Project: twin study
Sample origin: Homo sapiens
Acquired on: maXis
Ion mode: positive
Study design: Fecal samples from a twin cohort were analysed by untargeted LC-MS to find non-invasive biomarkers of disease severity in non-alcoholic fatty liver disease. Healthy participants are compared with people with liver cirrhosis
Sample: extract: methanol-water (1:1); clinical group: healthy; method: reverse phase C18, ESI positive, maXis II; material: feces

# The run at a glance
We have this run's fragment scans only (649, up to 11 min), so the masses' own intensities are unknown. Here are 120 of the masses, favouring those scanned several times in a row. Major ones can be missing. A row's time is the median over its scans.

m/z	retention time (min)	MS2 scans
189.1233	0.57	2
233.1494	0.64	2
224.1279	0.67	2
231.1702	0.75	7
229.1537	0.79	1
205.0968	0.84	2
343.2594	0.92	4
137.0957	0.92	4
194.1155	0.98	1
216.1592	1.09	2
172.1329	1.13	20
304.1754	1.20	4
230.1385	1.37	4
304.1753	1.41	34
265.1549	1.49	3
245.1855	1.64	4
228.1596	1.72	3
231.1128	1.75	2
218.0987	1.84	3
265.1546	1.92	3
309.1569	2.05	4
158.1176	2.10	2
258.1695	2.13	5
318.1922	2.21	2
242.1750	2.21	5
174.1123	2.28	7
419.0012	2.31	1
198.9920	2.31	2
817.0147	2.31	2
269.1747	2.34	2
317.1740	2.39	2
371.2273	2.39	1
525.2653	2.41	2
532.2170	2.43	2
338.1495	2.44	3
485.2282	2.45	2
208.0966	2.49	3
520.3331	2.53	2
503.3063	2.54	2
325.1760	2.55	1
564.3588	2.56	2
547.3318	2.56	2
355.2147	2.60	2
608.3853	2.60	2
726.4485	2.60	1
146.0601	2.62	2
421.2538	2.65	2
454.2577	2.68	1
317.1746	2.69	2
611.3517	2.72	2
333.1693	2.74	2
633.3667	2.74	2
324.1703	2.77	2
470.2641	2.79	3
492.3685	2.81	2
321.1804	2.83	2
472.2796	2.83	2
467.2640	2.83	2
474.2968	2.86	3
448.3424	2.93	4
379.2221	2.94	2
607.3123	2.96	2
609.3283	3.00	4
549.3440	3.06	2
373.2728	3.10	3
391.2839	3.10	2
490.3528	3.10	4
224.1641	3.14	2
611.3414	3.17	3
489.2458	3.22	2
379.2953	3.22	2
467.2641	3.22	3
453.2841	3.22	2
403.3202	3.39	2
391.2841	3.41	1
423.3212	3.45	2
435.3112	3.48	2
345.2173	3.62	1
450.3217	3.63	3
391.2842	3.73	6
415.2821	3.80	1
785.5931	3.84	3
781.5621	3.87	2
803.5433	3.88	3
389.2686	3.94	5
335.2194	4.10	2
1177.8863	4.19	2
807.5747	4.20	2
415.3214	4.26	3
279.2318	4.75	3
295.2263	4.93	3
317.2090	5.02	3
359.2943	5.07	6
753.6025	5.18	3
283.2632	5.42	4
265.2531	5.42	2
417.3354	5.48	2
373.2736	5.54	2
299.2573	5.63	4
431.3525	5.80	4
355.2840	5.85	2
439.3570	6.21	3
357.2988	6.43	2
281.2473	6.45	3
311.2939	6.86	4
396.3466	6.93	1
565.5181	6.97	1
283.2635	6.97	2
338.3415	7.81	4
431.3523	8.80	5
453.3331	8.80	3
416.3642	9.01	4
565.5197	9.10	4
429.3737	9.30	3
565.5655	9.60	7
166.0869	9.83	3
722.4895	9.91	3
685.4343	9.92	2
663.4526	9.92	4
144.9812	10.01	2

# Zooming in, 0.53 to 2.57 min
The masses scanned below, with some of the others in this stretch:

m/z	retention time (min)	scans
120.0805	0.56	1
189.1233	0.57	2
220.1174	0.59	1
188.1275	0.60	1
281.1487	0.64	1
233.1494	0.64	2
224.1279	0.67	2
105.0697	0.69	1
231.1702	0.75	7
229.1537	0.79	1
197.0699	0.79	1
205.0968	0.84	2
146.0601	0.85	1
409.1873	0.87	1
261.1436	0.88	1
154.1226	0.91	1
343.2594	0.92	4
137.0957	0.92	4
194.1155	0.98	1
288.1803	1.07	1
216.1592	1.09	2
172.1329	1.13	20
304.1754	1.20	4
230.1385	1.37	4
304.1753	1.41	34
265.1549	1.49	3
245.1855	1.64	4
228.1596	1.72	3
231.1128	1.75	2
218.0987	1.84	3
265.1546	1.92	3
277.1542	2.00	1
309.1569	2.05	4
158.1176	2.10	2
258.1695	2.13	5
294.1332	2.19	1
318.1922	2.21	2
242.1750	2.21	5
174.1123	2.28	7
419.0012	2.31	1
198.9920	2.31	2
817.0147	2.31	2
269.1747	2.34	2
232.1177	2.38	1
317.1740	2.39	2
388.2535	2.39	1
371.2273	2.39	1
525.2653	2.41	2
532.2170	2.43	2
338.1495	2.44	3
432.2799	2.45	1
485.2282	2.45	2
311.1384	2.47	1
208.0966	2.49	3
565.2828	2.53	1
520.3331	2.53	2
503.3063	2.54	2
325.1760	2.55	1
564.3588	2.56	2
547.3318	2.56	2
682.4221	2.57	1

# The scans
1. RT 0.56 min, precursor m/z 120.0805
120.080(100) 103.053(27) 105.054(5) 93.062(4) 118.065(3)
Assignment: The ion is C8H10N+.
Peaks: m/z 120.080 C8H10N+ (precursor) | m/z 103.053 C8H7+ loss of NH3

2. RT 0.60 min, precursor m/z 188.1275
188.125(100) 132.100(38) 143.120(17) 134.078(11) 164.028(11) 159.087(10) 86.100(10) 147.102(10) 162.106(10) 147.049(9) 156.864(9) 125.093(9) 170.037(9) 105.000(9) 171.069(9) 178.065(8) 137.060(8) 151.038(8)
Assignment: By mass alone: 147.102 C7H15O3+.

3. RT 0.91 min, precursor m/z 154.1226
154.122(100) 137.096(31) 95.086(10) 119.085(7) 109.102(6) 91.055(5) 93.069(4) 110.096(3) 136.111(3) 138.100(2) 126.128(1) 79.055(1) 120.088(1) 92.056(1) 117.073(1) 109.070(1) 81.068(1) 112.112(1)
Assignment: The ion is C9H16NO+.
Peaks: m/z 154.122 C9H16NO+ (precursor) | m/z 137.096 C9H13O+ loss of NH3 | m/z 136.111 C9H14N+ loss of H2O | m/z 126.128 C8H16N+ loss of CO | m/z 119.085 C9H11+ loss of H2O + NH3 | m/z 110.096 C7H12N+ loss of C2H4O | m/z 95.086 C7H11+ loss of C2H5NO | m/z 93.069 C7H9+ loss of C2H7NO

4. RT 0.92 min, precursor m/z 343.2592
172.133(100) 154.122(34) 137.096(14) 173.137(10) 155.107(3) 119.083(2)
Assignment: The ion is C18H35N2O4+. Likely class: Carboxylic acids and derivatives.
Peaks: m/z 172.133 C9H18NO2+ | m/z 154.122 C9H16NO+ | m/z 137.096 C9H13O+

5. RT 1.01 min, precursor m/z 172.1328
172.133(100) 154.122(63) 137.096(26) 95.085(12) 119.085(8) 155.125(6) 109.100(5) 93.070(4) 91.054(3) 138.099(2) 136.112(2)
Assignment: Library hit: gabapentin; C9H17NO2; [M+H]+; NCC1(CC(=O)O)CCCCC1. Isomers are not excluded.
Peaks: m/z 172.133 C9H18NO2+ (precursor) | m/z 154.122 C9H16NO+ loss of H2O | m/z 137.096 C9H13O+ loss of H2O + NH3 | m/z 136.112 C9H14N+ loss of 2 H2O | m/z 119.085 C9H11+ loss of 2 H2O + NH3 | m/z 109.100 C8H13+ loss of CH5NO2 | m/z 95.085 C7H11+ loss of C2H7NO2 | m/z 93.070 C7H9+ | m/z 91.054 C7H7+

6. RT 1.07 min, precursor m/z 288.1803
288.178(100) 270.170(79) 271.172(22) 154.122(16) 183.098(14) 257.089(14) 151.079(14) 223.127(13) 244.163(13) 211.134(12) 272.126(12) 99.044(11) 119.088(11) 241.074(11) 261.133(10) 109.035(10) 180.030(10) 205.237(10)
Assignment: Tentative composition C14H26NO5+.

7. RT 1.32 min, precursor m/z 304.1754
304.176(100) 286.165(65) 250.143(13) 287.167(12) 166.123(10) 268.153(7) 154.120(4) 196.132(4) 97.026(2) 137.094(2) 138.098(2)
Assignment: Likely formula C14H25NO6 ([M+H]+, ion C14H26NO6+).
Peaks: m/z 304.176 C14H26NO6+ (precursor) | m/z 286.165 C14H24NO5+ loss of H2O | m/z 268.153 C14H22NO4+ loss of 2 H2O | m/z 250.143 C14H20NO3+ loss of 3 H2O | m/z 166.123 C10H16NO+
Chance of each structure for C14H25NO6 [M+H]+: 14% O=C(O)CC1(CNCC2(O)OCC(O)C2O)CCCCC1 (in silico) | 3% CC(C)CC1CC(=O)N(CC2(O)OCC(O)C(O)C2O)C1 | 83% not listed

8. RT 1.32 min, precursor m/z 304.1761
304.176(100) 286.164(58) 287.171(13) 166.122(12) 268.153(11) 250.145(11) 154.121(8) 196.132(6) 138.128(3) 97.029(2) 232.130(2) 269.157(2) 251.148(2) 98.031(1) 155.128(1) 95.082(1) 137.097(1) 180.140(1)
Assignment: Likely formula C14H25NO6 ([M+H]+, ion C14H26NO6+).
Peaks: m/z 304.176 C14H26NO6+ (precursor) | m/z 286.164 C14H24NO5+ loss of H2O | m/z 268.153 C14H22NO4+ loss of 2 H2O | m/z 250.145 C14H20NO3+ loss of 3 H2O | m/z 196.132 C11H18NO2+ | m/z 166.122 C10H16NO+ | m/z 138.128 C9H16N+ | m/z 97.029 C5H5O2+
Chance of each structure for C14H25NO6 [M+H]+: 14% O=C(O)CC1(CNCC2(O)OCC(O)C2O)CCCCC1 (in silico) | 3% CC(C)CC1CC(=O)N(CC2(O)OCC(O)C(O)C2O)C1 | 83% not listed

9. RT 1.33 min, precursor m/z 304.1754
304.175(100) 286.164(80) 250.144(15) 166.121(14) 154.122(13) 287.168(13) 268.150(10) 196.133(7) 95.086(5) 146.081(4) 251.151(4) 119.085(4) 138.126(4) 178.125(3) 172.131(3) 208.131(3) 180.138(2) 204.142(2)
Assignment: Likely formula C14H25NO6 ([M+H]+, ion C14H26NO6+).
Peaks: m/z 304.175 C14H26NO6+ (precursor) | m/z 286.164 C14H24NO5+ loss of H2O | m/z 250.144 C14H20NO3+ loss of 3 H2O | m/z 196.133 C11H18NO2+ | m/z 166.121 C10H16NO+ | m/z 154.122 C9H16NO+ | m/z 146.081 C6H12NO3+ | m/z 119.085 C9H11+ | m/z 95.086 C7H11+
Chance of each structure for C14H25NO6 [M+H]+: 14% O=C(O)CC1(CNCC2(O)OCC(O)C2O)CCCCC1 (in silico) | 3% CC(C)CC1CC(=O)N(CC2(O)OCC(O)C(O)C2O)C1 | 83% not listed

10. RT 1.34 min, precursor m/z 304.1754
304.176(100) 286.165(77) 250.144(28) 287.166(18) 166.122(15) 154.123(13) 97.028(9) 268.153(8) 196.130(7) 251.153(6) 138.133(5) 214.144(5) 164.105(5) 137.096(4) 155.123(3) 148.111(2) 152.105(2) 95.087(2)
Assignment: Likely formula C14H25NO6 ([M+H]+, ion C14H26NO6+).
Peaks: m/z 304.176 C14H26NO6+ (precursor) | m/z 286.165 C14H24NO5+ loss of H2O | m/z 268.153 C14H22NO4+ loss of 2 H2O | m/z 250.144 C14H20NO3+ loss of 3 H2O | m/z 214.144 C11H20NO3+ loss of C3H6O3 | m/z 166.122 C10H16NO+ | m/z 154.123 C9H16NO+ | m/z 137.096 C9H13O+ | m/z 97.028 C5H5O2+
Chance of each structure for C14H25NO6 [M+H]+: 14% O=C(O)CC1(CNCC2(O)OCC(O)C2O)CCCCC1 (in silico) | 3% CC(C)CC1CC(=O)N(CC2(O)OCC(O)C(O)C2O)C1 | 83% not listed

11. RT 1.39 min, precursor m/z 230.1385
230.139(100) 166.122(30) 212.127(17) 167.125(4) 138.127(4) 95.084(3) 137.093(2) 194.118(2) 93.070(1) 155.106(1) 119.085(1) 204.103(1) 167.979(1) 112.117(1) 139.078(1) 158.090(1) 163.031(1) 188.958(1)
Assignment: Likely formula C11H19NO4 ([M+H]+, ion C11H20NO4+).
Peaks: m/z 230.139 C11H20NO4+ (precursor) | m/z 212.127 C11H18NO3+ loss of H2O | m/z 194.118 C11H16NO2+ loss of 2 H2O | m/z 166.122 C10H16NO+ loss of CH2O2 + H2O | m/z 155.106 C9H15O2+ loss of C2H5NO2 | m/z 138.127 C9H16N+ loss of C2H4O4 | m/z 119.085 C9H11+ | m/z 93.070 C7H9+
Chance of each structure for C11H19NO4 [M+H]+: 13% O=C(O)CNCC1(CC(=O)O)CCCCC1 (in silico) | 3% CCCCCCC(=CC(=O)O)NCC(=O)O (in silico) | 84% not listed

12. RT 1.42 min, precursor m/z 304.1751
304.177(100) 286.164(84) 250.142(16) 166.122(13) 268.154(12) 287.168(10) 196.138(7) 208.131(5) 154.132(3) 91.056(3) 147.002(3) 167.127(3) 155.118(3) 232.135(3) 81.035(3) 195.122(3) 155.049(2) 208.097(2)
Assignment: Likely formula C14H25NO6 ([M+H]+, ion C14H26NO6+).
Peaks: m/z 304.177 C14H26NO6+ (precursor) | m/z 286.164 C14H24NO5+ loss of H2O | m/z 268.154 C14H22NO4+ loss of 2 H2O | m/z 250.142 C14H20NO3+ loss of 3 H2O | m/z 166.122 C10H16NO+
Chance of each structure for C14H25NO6 [M+H]+: 14% O=C(O)CC1(CNCC2(O)OCC(O)C2O)CCCCC1 (in silico) | 3% CC(C)CC1CC(=O)N(CC2(O)OCC(O)C(O)C2O)C1 | 83% not listed

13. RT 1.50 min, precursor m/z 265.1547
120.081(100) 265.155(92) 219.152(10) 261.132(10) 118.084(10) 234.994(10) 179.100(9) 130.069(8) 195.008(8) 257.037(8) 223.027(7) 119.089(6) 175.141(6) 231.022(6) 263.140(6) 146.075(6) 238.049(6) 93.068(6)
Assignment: Likely formula C14H20N2O3 ([M+H]+, ion C14H21N2O3+).
Peaks: m/z 265.155 C14H21N2O3+ (precursor) | m/z 120.081 C8H10N+

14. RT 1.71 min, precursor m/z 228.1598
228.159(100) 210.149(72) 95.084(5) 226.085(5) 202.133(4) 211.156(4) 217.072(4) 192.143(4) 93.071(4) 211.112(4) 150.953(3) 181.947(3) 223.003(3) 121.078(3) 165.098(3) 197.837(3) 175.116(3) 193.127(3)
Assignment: The ion is C12H22NO3+.
Peaks: m/z 228.159 C12H22NO3+ (precursor) | m/z 210.149 C12H20NO2+ loss of H2O

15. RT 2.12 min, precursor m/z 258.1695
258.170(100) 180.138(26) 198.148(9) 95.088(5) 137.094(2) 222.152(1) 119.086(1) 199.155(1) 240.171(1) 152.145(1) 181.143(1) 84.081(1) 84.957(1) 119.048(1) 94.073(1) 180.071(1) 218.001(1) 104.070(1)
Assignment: Mass differences fit C2H4O2 to 198.148. Candidate ion formulas, none certain: C13H24NO4+, score 0.43.

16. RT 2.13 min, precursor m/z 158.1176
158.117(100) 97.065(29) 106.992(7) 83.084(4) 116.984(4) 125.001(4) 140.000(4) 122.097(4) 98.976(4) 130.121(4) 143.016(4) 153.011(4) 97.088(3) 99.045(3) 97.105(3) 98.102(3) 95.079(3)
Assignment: The ion is C8H16NO2+.
Peaks: m/z 158.117 C8H16NO2+ (precursor) | m/z 130.121 C7H16NO+ loss of CO | m/z 122.097 C8H12N+ loss of 2 H2O | m/z 97.065 C6H9O+ loss of C2H7NO | m/z 83.084 C6H11+ loss of C2H5NO2

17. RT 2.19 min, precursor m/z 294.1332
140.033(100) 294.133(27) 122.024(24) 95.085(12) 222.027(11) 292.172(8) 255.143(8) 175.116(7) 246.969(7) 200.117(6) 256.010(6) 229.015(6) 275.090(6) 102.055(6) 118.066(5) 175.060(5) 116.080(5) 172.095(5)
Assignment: Likely formula C15H19NO5 ([M+H]+, ion C15H20NO5+).
Peaks: m/z 294.133 C15H20NO5+ (precursor) | m/z 175.060 C7H11O5+ | m/z 140.033 C6H6NO3+ | m/z 122.024 C6H4NO2+ | m/z 118.066 C8H8N+ | m/z 102.055 C4H8NO2+ | m/z 95.085 C7H11+

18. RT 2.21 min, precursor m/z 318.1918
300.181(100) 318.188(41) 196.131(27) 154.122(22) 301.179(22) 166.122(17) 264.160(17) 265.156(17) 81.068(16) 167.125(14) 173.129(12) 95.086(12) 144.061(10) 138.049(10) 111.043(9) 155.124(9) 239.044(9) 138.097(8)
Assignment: Tentative composition C15H28NO6+. The call may need more than this one scan.
Peaks: m/z 318.188 C15H28NO6+ (precursor) | m/z 300.181 C15H26NO5+ loss of H2O | m/z 264.160 C15H22NO3+ loss of 3 H2O | m/z 166.122 C10H16NO+ | m/z 154.122 C9H16NO+ | m/z 95.086 C7H11+

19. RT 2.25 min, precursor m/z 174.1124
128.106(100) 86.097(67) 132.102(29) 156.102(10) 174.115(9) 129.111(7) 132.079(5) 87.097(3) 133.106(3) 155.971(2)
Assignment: [M+H]+, C8H15NO3, CC(=O)NC(CC(C)C)C(=O)O, N-acetyl-l-leucine [level 2] The isomer N-Acetyl-D-allo-isoleucine (CCC(C)C(NC(C)=O)C(=O)O) fits about as well.
Peaks: m/z 156.102 C8H14NO2+ loss of H2O | m/z 132.102 C6H14NO2+ loss of C2H2O | m/z 128.106 C7H14NO+ loss of CH2O2 | m/z 86.097 C5H12N+ loss of C3H4O3

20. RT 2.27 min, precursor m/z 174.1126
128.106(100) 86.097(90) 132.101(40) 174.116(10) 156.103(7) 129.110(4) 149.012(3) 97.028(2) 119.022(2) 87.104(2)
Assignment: Putatively N-acetyl-l-leucine (C8H15NO3, [M+H]+): CC(=O)NC(CC(C)C)C(=O)O Ambiguous: N-Acetyl-D-allo-isoleucine (CCC(C)C(NC(C)=O)C(=O)O) fits too.
Peaks: m/z 132.101 C6H14NO2+ loss of C2H2O | m/z 128.106 C7H14NO+ loss of CH2O2 | m/z 86.097 C5H12N+ loss of C3H4O3

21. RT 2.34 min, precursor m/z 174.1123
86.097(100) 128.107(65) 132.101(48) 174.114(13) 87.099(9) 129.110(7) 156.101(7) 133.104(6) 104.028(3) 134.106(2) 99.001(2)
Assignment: Level 2: N-acetyl-l-leucine | C8H15NO3 | [M+H]+ | CC(=O)NC(CC(C)C)C(=O)O Isomers are not excluded.
Peaks: m/z 174.114 C8H16NO3+ (precursor) | m/z 156.101 C8H14NO2+ loss of H2O | m/z 132.101 C6H14NO2+ loss of C2H2O | m/z 128.107 C7H14NO+ loss of CH2O2 | m/z 86.097 C5H12N+ loss of C3H4O3

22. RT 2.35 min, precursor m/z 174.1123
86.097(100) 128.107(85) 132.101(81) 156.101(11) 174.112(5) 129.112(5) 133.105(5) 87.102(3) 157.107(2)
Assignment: [M+H]+, C8H15NO3, CC(=O)NC(CC(C)C)C(=O)O, N-acetyl-l-leucine [level 2] No standard was run, so an isomer is possible.
Peaks: m/z 174.112 C8H16NO3+ (precursor) | m/z 156.101 C8H14NO2+ loss of H2O | m/z 132.101 C6H14NO2+ loss of C2H2O | m/z 128.107 C7H14NO+ loss of CH2O2 | m/z 86.097 C5H12N+ loss of C3H4O3

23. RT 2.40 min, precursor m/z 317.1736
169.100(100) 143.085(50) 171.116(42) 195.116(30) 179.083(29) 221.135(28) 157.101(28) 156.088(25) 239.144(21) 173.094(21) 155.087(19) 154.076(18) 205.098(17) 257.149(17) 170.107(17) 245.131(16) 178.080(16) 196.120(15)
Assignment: Tentative composition C19H25O4+.

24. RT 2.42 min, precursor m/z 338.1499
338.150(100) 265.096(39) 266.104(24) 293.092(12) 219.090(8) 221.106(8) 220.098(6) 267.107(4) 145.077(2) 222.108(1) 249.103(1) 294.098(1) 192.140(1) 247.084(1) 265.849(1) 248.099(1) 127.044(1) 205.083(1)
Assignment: Zolpidem carboxylic acid, C19H19N3O3, [M+H]+, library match (level 2). SMILES Cc1ccc2nc(-c3ccc(C(=O)O)cc3)c(CC(=O)N(C)C)n2c1 Isomers are not excluded.
Peaks: m/z 338.150 C19H20N3O3+ (precursor) | m/z 293.092 C17H13N2O3+ loss of C2H7N | m/z 266.104 C16H14N2O2+• | m/z 265.096 C16H13N2O2+ from *Cc1c(-c2ccc(C(=O)O)cc2)nc2ccc(C)cn12 | m/z 249.103 C16H13N2O+ loss of C3H7NO2 | m/z 221.106 C15H13N2+ | m/z 220.098 C15H12N2+• | m/z 219.090 C15H11N2+ | m/z 145.077 C9H9N2+

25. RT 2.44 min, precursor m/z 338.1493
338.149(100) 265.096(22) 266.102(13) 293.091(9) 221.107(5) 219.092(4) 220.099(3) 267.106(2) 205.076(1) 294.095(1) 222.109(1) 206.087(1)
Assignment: Level 2: Zolpidem carboxylic acid | C19H19N3O3 | [M+H]+ | Cc1ccc2nc(-c3ccc(C(=O)O)cc3)c(CC(=O)N(C)C)n2c1.
Peaks: m/z 338.149 C19H20N3O3+ (precursor) | m/z 293.091 C17H13N2O3+ loss of C2H7N | m/z 265.096 C16H13N2O2+ from *Cc1c(-c2ccc(C(=O)O)cc2)nc2ccc(C)cn12 | m/z 221.107 C15H13N2+ | m/z 220.099 C15H12N2+• | m/z 219.092 C15H11N2+

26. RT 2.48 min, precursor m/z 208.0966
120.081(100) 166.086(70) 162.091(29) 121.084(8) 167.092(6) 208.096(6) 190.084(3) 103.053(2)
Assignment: C11H13NO3, seen as [M+H]+. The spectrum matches N-acetylphenylalanine, CC(=O)NC(Cc1ccccc1)C(=O)O (MSI level 2).
Peaks: m/z 208.096 C11H14NO3+ (precursor) | m/z 166.086 C9H12NO2+ loss of C2H2O | m/z 162.091 C10H12NO+ loss of CH2O2 | m/z 120.081 C8H10N+ phenylalanine immonium | m/z 103.053 C8H7+

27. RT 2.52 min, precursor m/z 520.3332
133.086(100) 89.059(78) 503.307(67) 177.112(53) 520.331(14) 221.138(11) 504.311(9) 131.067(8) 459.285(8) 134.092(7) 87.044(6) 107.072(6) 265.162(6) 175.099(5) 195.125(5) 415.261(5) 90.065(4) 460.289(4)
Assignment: [M+NH4]+ of C22H46O12. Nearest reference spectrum undecaethylene glycol, OCCOCCOCCOCCOCCOCCOCCOCCOCCOCCOCCO; the fit is partial, so an isomer is as likely.
Peaks: m/z 520.331 C22H50NO12+ (precursor) | m/z 503.307 C22H47O12+ loss of NH3 | m/z 221.138 C10H21O5+ | m/z 177.112 C8H17O4+ | m/z 133.086 C6H13O3+ | m/z 89.059 C4H9O2+ | m/z 87.044 C4H7O2+

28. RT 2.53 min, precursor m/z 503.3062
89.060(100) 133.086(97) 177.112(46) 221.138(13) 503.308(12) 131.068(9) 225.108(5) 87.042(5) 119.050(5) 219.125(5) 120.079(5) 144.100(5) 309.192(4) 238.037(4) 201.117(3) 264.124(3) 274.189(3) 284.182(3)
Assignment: Appears at about the same time as scan 27, and together they fit one molecule, C22H46O12, as [M+NH4]+ there and [M+H]+ here. Best structure, with high confidence: undecaethylene glycol, OCCOCCOCCOCCOCCOCCOCCOCCOCCOCCOCCO (C22H46O12, [M+H]+). Likely class: Organooxygen compounds.
Peaks: m/z 503.308 C22H47O12+ (precursor) | m/z 221.138 C10H21O5+ from *CCOCCOCCOCCOCCO | m/z 177.112 C8H17O4+ from *CCOCCOCCOCCO | m/z 133.086 C6H13O3+ from *CCOCCOCCO | m/z 119.050 C8H7O+ | m/z 89.060 C4H9O2+ from *CCOCCO
Chance of each structure for C22H46O12 [M+H]+: 93% undecaethylene glycol, OCCOCCOCCOCCOCCOCCOCCOCCOCCOCCOCCO | 7% not listed

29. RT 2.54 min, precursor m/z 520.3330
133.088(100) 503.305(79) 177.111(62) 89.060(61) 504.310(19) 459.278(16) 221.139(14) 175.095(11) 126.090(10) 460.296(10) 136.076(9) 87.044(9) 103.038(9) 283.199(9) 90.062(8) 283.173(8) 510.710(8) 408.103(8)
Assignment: Comes out with scan 28, and together they fit one molecule, C22H46O12, as [M+H]+ there and [M+NH4]+ here. That would make the ion C22H50NO12+.
Peaks: m/z 503.305 C22H47O12+ loss of NH3 | m/z 459.278 C20H43O11+ loss of C2H7NO | m/z 283.173 C12H27O7+ | m/z 221.139 C10H21O5+ | m/z 177.111 C8H17O4+ | m/z 103.038 C4H7O3+ | m/z 89.060 C4H9O2+ | m/z 87.044 C4H7O2+

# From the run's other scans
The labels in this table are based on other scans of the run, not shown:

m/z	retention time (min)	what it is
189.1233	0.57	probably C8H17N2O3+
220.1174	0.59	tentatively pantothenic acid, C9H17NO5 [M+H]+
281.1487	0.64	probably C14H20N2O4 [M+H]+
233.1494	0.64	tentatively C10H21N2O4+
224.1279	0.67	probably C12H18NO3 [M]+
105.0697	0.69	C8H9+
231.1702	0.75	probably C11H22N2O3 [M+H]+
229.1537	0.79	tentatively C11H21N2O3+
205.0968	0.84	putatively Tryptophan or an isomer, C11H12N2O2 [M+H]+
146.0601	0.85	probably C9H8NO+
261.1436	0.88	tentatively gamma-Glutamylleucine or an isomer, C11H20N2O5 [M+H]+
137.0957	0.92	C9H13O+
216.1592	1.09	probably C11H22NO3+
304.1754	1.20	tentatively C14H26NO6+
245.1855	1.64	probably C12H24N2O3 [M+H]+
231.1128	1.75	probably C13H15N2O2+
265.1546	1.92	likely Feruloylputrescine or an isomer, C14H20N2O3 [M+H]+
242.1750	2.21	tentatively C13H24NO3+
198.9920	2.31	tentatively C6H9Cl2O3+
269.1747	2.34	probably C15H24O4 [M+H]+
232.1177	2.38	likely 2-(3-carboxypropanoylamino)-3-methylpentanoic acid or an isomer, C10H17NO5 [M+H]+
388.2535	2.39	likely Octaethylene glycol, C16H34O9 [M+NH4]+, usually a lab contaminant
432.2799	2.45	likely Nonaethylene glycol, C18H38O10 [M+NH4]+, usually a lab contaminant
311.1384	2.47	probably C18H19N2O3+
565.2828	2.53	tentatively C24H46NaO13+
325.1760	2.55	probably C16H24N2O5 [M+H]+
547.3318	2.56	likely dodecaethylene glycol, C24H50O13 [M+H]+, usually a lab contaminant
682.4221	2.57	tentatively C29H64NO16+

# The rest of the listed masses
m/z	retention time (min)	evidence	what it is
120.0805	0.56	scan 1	C8H10N+
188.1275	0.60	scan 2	unknown
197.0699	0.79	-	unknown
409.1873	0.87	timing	probably [2M+H]+ of the molecule that gives 205.0968 (putatively Tryptophan or an isomer)
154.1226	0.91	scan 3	C9H16NO+
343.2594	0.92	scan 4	C18H35N2O4+
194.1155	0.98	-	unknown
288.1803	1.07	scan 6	tentatively C14H26NO5+
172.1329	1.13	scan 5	putatively gabapentin, C9H17NO2 [M+H]+
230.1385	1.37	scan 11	probably C11H19NO4 [M+H]+
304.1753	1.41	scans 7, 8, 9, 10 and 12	probably C14H25NO6 [M+H]+
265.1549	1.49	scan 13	probably C14H20N2O3 [M+H]+
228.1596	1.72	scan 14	C12H22NO3+
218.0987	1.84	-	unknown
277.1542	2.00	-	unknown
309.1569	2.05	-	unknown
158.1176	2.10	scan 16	C8H16NO2+
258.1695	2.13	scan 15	unknown
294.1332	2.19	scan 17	probably C15H19NO5 [M+H]+
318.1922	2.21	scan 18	tentatively C15H28NO6+
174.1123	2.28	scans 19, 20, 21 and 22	putatively N-acetyl-l-leucine or an isomer, C8H15NO3 [M+H]+
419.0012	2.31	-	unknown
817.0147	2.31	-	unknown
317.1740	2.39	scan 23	tentatively C19H25O4+
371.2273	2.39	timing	probably [M+H]+ of the molecule that gives 388.2535 (likely Octaethylene glycol), usually a lab contaminant
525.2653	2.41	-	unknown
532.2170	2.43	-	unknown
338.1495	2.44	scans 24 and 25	putatively Zolpidem carboxylic acid, C19H19N3O3 [M+H]+
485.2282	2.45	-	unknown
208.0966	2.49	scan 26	putatively N-acetylphenylalanine, C11H13NO3 [M+H]+
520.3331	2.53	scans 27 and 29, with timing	probably [M+NH4]+ of the molecule that gives 503.3063 (undecaethylene glycol), usually a lab contaminant
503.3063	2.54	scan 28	undecaethylene glycol, C22H46O12 [M+H]+, usually a lab contaminant
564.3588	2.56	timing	probably [M+NH4]+ of the molecule that gives 547.3318 (likely dodecaethylene glycol), usually a lab contaminant

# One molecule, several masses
- At 0.84 min, 2 masses probably come from one molecule, putatively Tryptophan or an isomer (C11H12N2O2): 205.0968 [M+H]+ and 409.1873 [2M+H]+.
- At 2.39 min, 2 masses probably come from one molecule, likely Octaethylene glycol (C16H34O9), usually a lab contaminant: 388.2535 [M+NH4]+ and 371.2273 [M+H]+.
- At 2.54 min, 2 masses probably come from one molecule, undecaethylene glycol (C22H46O12), usually a lab contaminant: 503.3063 [M+H]+ and 520.3331 [M+NH4]+.
- At 2.56 min, 2 masses probably come from one molecule, likely dodecaethylene glycol (C24H50O13), usually a lab contaminant: 547.3318 [M+H]+ and 564.3588 [M+NH4]+.